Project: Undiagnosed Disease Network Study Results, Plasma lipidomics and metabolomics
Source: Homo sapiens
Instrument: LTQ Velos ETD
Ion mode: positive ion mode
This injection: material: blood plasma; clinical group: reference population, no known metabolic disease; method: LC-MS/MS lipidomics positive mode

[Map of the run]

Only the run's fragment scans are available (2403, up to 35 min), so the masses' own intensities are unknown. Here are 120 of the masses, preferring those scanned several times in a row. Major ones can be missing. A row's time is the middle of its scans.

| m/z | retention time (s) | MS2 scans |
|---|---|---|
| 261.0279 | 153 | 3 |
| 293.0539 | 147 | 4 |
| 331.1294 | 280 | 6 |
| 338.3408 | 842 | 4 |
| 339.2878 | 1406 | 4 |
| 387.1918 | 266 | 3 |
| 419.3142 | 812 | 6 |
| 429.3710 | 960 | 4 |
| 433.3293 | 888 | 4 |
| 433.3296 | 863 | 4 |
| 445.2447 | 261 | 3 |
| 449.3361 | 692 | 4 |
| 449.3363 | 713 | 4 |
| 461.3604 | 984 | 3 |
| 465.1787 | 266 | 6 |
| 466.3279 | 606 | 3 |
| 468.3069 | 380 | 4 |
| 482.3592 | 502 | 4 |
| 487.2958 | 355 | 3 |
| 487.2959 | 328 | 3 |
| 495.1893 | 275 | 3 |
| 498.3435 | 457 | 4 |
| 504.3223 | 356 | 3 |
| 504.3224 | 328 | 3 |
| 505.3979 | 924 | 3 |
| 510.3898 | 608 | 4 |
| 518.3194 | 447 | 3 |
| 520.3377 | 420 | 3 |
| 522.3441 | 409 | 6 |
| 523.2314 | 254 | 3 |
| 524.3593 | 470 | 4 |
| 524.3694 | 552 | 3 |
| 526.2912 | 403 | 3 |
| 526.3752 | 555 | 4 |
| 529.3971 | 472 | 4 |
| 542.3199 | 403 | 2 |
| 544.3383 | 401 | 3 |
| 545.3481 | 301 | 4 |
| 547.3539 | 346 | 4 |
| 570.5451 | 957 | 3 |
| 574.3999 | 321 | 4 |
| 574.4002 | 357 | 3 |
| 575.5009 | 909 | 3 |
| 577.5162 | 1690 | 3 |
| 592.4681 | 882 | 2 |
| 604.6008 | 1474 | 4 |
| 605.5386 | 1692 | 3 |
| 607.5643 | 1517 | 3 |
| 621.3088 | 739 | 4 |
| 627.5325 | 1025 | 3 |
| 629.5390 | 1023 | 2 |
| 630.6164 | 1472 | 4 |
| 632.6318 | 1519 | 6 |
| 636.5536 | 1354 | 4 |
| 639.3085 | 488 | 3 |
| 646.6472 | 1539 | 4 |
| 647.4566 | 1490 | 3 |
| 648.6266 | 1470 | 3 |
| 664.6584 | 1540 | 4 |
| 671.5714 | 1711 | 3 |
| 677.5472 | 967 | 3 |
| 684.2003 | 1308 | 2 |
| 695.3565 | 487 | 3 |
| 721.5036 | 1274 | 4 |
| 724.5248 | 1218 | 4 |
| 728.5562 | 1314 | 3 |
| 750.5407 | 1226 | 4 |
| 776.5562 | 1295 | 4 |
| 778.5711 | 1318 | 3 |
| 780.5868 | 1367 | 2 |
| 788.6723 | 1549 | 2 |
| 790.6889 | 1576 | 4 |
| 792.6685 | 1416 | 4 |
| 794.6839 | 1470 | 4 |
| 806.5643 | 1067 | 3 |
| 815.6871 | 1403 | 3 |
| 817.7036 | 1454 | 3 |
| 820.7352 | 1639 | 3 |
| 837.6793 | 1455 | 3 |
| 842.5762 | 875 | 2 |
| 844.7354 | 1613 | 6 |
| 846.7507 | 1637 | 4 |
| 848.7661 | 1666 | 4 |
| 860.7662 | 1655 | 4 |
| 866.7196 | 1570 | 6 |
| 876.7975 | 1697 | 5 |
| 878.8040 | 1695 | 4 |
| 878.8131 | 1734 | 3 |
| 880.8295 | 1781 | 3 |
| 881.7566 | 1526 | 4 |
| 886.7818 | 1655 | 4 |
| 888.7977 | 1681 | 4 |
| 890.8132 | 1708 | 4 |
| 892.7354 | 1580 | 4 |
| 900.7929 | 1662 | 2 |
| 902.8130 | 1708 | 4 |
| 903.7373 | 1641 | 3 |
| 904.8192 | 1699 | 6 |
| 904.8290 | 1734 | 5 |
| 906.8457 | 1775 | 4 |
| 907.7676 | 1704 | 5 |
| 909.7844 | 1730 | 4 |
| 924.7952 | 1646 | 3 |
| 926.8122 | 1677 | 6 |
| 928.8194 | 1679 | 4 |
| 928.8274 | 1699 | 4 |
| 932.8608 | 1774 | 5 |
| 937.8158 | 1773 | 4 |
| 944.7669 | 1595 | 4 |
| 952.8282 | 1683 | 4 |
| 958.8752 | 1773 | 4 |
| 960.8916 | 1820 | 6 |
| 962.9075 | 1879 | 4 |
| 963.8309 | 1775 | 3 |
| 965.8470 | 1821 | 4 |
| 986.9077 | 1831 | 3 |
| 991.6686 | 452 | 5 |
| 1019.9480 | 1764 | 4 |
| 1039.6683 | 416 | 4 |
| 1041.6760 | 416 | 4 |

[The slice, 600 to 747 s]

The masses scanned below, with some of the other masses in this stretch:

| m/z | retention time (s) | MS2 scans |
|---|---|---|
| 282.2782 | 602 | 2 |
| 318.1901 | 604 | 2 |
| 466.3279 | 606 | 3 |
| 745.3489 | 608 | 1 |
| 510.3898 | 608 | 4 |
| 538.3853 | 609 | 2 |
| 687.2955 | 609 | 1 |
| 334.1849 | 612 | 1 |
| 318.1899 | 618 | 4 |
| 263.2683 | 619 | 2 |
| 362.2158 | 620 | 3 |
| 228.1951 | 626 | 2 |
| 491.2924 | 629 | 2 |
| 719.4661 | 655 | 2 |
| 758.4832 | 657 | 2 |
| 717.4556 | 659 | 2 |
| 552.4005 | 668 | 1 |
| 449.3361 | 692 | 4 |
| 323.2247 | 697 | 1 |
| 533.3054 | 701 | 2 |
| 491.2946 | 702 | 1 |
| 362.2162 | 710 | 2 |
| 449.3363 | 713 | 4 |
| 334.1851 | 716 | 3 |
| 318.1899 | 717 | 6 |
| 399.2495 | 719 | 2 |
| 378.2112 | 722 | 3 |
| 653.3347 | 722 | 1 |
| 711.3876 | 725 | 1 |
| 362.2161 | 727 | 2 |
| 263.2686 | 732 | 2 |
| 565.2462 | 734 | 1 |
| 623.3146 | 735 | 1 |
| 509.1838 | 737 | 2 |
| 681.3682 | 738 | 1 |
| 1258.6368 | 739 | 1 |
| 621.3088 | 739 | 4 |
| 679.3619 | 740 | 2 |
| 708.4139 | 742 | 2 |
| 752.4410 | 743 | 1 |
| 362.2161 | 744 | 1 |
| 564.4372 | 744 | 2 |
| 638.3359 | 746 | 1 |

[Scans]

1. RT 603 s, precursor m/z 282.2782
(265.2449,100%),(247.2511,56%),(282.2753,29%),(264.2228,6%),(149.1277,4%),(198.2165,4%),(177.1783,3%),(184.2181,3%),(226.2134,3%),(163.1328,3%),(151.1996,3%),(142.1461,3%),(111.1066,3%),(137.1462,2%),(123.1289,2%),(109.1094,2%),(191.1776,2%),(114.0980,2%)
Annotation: Ion formula C18H36NO+; adduct and structure open. Some main peaks are unassigned, so the spectrum may be mixed.

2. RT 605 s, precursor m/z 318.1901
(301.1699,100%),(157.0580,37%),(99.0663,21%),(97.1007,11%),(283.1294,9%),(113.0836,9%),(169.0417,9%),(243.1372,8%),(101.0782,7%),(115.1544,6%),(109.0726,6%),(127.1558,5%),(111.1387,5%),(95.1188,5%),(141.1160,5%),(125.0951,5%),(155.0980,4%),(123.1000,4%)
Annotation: Best ion formula, uncertain: C15H28NO6+. A better scan would help confirm this.

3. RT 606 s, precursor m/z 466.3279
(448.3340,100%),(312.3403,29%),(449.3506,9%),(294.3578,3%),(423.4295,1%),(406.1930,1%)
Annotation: Ion formula C23H49NO6P+; adduct and structure open. A better scan would help confirm this. Some main peaks are unassigned, so the spectrum may be mixed.

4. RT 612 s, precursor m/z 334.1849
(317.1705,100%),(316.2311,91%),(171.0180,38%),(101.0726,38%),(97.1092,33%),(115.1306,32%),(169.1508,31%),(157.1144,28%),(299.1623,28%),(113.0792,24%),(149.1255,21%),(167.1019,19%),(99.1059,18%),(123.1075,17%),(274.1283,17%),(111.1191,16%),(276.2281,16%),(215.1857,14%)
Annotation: Ion formula C15H28NO7+; adduct and structure open. A better scan would help confirm this.

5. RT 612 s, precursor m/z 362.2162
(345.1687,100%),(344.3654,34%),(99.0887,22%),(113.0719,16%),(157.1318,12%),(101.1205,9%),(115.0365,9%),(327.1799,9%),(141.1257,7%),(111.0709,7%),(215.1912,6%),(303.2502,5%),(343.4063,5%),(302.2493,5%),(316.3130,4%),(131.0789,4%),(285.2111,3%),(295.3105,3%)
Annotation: Ion formula C17H32NO7+; adduct and structure open. A better scan would help confirm this.

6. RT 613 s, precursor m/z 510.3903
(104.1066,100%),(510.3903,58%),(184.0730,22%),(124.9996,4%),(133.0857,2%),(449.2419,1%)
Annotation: Probably LPC O-18:0, C26H56NO6P, as [M+H]+.
Peaks: 510.3903 precursor; 184.0730 C5H15NO4P+; 124.9996 C2H6O4P+; 104.1066 C5H14NO+

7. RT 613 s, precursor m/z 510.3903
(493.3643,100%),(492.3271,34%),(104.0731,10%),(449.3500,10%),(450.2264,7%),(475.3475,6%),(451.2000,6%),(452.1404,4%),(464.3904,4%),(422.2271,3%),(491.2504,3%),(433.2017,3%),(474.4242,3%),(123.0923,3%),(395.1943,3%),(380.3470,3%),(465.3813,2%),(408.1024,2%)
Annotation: Best ion formula, uncertain: C26H57NO6P+.
Peaks: 493.3643 C26H54O6P+ (NH3 lost)

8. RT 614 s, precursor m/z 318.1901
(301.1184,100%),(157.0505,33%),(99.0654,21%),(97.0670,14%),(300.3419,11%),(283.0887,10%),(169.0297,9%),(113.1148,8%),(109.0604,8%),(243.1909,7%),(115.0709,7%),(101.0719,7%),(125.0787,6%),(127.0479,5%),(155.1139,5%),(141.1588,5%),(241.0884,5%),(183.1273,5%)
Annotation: Ion formula C15H28NO6+; adduct and structure open. A better scan would help confirm this. Some main peaks are unassigned, so the spectrum may be mixed.

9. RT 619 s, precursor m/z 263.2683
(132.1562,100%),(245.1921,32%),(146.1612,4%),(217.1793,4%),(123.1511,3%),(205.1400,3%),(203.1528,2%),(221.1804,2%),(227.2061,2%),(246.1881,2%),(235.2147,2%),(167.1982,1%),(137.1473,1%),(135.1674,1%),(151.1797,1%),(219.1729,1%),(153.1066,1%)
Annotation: Best ion formula, uncertain: C14H35N2O2+. A better scan would help confirm this. Some main peaks are unassigned, so the spectrum may be mixed.

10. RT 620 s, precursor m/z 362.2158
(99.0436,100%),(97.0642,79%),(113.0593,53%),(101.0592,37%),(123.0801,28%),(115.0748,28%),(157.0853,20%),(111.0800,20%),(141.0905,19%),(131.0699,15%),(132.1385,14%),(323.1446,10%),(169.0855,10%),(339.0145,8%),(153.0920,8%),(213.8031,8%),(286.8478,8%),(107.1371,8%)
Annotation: C17H32NO7+; most likely C17H28O7 as [M+NH4]+. No structure assigned.
Peaks: 169.0855 C9H13O3+; 157.0853 C8H13O3+; 141.0905 C8H13O2+; 131.0699 C6H11O3+; 123.0801 C8H11O+; 115.0748 C6H11O2+; 113.0593 C6H9O2+; 111.0800 C7H11O+; 101.0592 C5H9O2+; 99.0436 C5H7O2+; 97.0642 C6H9O+

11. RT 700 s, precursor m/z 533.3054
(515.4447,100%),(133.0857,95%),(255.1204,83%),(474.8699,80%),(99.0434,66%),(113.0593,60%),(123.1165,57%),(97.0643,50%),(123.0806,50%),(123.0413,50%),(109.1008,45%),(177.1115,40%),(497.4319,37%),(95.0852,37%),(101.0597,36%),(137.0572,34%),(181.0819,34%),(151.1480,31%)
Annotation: Small ions: 151.1480 C11H19+, 133.0857 C6H13O3+, 123.1165 C9H15+, 123.0806 C8H11O+, 113.0593 C6H9O2+, 109.1008 C8H13+, 101.0597 C5H9O2+, 97.0643 C6H9O+, 95.0852 C7H11+. Commonly read as 133.0857 (polyethylene glycol unit), though other structures fit. Formula: undetermined. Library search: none.

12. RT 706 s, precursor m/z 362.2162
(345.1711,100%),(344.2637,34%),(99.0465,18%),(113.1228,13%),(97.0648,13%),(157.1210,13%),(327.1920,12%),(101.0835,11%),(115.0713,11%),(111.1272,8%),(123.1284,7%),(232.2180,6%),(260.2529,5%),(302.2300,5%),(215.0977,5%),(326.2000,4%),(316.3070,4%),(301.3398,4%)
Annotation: Ion formula C17H32NO7+; adduct and structure open. A better scan would help confirm this.

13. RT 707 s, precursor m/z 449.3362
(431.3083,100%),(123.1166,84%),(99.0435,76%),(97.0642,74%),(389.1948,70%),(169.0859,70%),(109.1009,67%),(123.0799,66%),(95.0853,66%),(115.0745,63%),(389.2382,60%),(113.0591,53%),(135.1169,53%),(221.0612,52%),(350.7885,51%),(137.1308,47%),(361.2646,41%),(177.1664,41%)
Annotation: Best ion formula, uncertain: C26H45N2O4+. A better scan would help confirm this.
Peaks: 169.0859 C9H13O3+; 135.1169 C10H15+; 123.1166 C9H15+; 123.0799 C8H11O+; 115.0745 C6H11O2+; 113.0591 C6H9O2+; 109.1009 C8H13+; 99.0435 C5H7O2+; 97.0642 C6H9O+; 95.0853 C7H11+

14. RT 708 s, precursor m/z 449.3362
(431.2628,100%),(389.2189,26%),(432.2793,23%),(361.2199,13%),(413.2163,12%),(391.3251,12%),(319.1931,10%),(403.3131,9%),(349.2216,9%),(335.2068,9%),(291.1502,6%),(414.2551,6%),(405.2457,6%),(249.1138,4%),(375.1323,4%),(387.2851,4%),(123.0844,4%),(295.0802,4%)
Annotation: Best ion formula, uncertain: C26H45N2O4+. A better scan would help confirm this.

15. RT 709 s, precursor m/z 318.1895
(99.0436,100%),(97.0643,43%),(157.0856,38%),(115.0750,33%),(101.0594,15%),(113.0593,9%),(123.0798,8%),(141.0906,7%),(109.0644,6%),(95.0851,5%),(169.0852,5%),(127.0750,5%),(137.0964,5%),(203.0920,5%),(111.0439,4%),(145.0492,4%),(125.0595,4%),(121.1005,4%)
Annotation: C15H28NO6+; most likely C15H24O6 as [M+NH4]+. No structure assigned.
Peaks: 169.0852 C9H13O3+; 157.0856 C8H13O3+; 145.0492 C6H9O4+; 141.0906 C8H13O2+; 137.0964 C9H13O+; 127.0750 C7H11O2+; 125.0595 C7H9O2+; 123.0798 C8H11O+; 115.0750 C6H11O2+; 113.0593 C6H9O2+; 111.0439 C6H7O2+; 109.0644 C7H9O+; 101.0594 C5H9O2+; 99.0436 C5H7O2+; 97.0643 C6H9O+; 95.0851 C7H11+
Structure candidates for C15H24O6 [M+NH4]+, most likely first: CC=COC1C(C2COC(C)(C)O2)OC2OC(C)(C)OC21, p=0.11; something else, p=0.89

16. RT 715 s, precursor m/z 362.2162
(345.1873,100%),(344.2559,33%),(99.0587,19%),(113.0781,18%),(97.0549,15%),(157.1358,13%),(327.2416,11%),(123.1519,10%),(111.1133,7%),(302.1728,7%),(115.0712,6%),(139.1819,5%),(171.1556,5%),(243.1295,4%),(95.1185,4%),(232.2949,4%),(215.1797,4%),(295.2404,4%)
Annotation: Ion formula C17H32NO7+; adduct and structure open. A better scan would help confirm this.

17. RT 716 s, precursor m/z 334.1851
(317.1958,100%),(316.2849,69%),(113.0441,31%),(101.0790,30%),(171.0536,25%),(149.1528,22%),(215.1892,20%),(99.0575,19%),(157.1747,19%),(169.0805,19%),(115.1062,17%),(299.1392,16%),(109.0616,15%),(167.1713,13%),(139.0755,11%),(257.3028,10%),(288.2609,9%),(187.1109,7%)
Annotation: Small ions: 139.0755 C8H11O2+. Formula: undetermined. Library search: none.

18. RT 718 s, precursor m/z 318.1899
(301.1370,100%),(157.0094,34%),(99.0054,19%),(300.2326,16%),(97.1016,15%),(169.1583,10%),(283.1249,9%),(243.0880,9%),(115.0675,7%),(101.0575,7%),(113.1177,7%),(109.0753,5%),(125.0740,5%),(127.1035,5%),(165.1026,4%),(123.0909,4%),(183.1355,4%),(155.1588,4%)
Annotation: Ion formula C15H28NO6+; adduct and structure open. A better scan would help confirm this. Some main peaks are unassigned, so the spectrum may be mixed.

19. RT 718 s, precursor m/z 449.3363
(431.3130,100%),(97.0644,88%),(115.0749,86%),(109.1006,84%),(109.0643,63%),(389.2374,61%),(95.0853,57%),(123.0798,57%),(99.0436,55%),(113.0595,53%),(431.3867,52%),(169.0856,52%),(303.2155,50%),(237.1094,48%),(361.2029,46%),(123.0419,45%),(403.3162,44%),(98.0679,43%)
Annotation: Best ion formula, uncertain: C26H45N2O4+. A better scan would help confirm this.

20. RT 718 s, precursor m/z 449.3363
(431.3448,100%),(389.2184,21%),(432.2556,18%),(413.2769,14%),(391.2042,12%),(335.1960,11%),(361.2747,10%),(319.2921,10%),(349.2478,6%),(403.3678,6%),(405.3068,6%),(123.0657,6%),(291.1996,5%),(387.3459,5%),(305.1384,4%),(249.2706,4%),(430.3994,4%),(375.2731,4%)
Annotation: Best ion formula, uncertain: C26H45N2O4+. A better scan would help confirm this.

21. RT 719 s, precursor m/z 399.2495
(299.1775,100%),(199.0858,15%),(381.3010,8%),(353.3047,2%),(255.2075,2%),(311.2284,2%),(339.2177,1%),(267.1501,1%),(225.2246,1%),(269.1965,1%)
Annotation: Ion formula C18H40O7P+; adduct and structure open. A better scan would help confirm this.

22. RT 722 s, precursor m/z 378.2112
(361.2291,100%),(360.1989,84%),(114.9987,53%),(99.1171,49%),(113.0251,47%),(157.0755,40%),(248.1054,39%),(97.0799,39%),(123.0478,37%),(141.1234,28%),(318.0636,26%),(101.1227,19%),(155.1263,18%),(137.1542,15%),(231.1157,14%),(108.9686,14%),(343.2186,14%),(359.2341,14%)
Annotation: Small ions: 157.0755 C10H9N2+, 99.1171 C7H15+. Formula: undetermined. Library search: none.

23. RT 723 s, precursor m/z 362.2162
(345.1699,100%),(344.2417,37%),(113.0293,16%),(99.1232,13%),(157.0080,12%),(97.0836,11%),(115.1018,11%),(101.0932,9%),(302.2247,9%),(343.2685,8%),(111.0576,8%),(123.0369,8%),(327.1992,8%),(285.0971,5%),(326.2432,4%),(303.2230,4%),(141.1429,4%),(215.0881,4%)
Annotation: Ion formula C17H32NO7+; adduct and structure open. A better scan would help confirm this.

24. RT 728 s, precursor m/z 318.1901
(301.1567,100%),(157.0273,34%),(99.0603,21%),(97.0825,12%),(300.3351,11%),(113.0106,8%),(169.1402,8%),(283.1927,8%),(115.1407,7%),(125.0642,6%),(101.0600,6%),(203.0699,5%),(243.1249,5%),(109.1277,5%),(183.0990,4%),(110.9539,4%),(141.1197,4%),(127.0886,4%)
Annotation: Best ion formula, uncertain: C15H28NO6+. A better scan would help confirm this. Some main peaks are unassigned, so the spectrum may be mixed.

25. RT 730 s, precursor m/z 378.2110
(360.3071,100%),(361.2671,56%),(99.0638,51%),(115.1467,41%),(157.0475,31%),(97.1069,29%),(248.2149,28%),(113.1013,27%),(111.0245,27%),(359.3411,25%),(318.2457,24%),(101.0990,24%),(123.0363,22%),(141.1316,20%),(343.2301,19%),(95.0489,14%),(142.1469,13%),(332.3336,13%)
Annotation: Best ion formula, uncertain: C17H32NO8+. A better scan would help confirm this.

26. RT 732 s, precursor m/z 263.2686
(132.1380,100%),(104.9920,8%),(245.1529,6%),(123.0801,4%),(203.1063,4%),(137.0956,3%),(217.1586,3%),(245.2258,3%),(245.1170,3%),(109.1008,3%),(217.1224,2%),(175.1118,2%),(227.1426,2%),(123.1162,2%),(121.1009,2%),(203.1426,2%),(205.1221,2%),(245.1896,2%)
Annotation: Best ion formula, uncertain: C14H35N2O2+.
Peaks: 132.1380 C7H18NO+

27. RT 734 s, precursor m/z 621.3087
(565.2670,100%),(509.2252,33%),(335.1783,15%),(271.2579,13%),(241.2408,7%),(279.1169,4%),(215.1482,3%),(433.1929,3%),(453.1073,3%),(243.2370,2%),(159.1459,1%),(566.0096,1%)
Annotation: Ion formula C33H51O7P2+; adduct and structure open. A better scan would help confirm this.

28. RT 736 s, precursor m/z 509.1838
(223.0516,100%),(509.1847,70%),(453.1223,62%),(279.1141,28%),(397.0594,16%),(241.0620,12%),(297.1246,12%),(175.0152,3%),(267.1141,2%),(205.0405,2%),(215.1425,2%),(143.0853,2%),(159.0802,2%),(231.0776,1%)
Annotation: Likely metal adduct ion.

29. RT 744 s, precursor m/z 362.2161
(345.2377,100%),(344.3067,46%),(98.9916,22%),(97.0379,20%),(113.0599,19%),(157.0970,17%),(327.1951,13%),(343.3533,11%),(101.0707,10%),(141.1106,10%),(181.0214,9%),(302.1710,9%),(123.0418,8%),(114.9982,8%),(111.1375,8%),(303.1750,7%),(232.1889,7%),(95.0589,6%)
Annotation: Ion formula C17H32NO7+; adduct and structure open. A better scan would help confirm this.

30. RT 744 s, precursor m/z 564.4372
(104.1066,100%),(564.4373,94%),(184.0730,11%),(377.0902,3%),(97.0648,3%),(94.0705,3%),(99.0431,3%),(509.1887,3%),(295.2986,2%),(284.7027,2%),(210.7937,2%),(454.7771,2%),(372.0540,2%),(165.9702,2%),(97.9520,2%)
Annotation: C30H63NO6P+; most likely C30H62NO6P as [M+H]+. No structure assigned. Class: Glycerophospholipids. A better scan would help confirm this.
Peaks: 564.4373 precursor; 184.0730 C5H15NO4P+; 104.1066 C5H14NO+

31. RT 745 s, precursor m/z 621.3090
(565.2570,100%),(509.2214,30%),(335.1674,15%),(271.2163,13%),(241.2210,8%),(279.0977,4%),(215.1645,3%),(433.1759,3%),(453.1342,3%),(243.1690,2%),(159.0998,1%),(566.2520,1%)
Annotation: Ion formula C33H51O7P2+; adduct and structure open. A better scan would help confirm this. Some main peaks are unassigned, so the spectrum may be mixed.

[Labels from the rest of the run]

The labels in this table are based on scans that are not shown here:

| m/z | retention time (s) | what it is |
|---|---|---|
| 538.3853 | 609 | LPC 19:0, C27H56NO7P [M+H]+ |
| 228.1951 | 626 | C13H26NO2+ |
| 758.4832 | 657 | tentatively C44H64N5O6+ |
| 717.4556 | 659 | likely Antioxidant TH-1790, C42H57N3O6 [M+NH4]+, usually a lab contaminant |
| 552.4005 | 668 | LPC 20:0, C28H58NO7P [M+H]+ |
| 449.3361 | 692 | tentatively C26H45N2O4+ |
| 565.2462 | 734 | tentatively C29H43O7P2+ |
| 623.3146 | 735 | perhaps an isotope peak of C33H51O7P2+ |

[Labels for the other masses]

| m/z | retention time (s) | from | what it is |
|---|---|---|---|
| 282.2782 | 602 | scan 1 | probably C18H36NO+ (the spectrum may be mixed) |
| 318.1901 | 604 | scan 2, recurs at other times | tentatively C15H28NO6+ (perhaps background, or a peak's tail) |
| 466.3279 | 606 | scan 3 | probably C23H49NO6P+ (the spectrum may be mixed) |
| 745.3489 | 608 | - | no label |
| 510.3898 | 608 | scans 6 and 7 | likely LPC O-18:0, C26H56NO6P [M+H]+ |
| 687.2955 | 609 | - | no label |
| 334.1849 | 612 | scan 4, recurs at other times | probably C15H28NO7+ (perhaps background, or a peak's tail) |
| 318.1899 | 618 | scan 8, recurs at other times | probably C15H28NO6+ (the spectrum may be mixed) (perhaps background, or a peak's tail) |
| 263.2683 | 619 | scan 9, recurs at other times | tentatively C14H35N2O2+ (the spectrum may be mixed) (perhaps background, or a peak's tail) |
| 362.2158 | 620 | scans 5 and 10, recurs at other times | probably C17H28O7 [M+NH4]+ (perhaps background, or a peak's tail) |
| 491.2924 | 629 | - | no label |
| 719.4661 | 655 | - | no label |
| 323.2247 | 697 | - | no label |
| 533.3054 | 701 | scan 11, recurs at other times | no label (perhaps background, or a peak's tail) |
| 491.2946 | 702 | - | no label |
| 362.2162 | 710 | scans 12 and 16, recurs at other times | probably C17H32NO7+ (perhaps background, or a peak's tail) |
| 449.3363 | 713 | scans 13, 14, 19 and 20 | tentatively C26H45N2O4+ |
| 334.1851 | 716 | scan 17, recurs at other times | no label (perhaps background, or a peak's tail) |
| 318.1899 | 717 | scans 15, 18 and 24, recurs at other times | probably C15H24O6 [M+NH4]+ (perhaps background, or a peak's tail) |
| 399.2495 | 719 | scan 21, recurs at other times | probably C18H40O7P+ (perhaps background, or a peak's tail) |
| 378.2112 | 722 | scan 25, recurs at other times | tentatively C17H32NO8+ (perhaps background, or a peak's tail) |
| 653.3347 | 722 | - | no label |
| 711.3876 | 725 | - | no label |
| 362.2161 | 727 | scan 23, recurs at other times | probably C17H32NO7+ (perhaps background, or a peak's tail) |
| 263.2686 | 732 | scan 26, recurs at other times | tentatively C14H35N2O2+ (perhaps background, or a peak's tail) |
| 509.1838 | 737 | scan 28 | probably a metal adduct ion |
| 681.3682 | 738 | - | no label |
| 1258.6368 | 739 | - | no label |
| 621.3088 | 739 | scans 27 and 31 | probably C33H51O7P2+ |
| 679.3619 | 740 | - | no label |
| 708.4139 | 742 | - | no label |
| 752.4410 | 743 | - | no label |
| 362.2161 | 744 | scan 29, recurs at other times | probably C17H32NO7+ (perhaps background, or a peak's tail) |
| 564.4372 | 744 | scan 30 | probably C30H62NO6P [M+H]+ |
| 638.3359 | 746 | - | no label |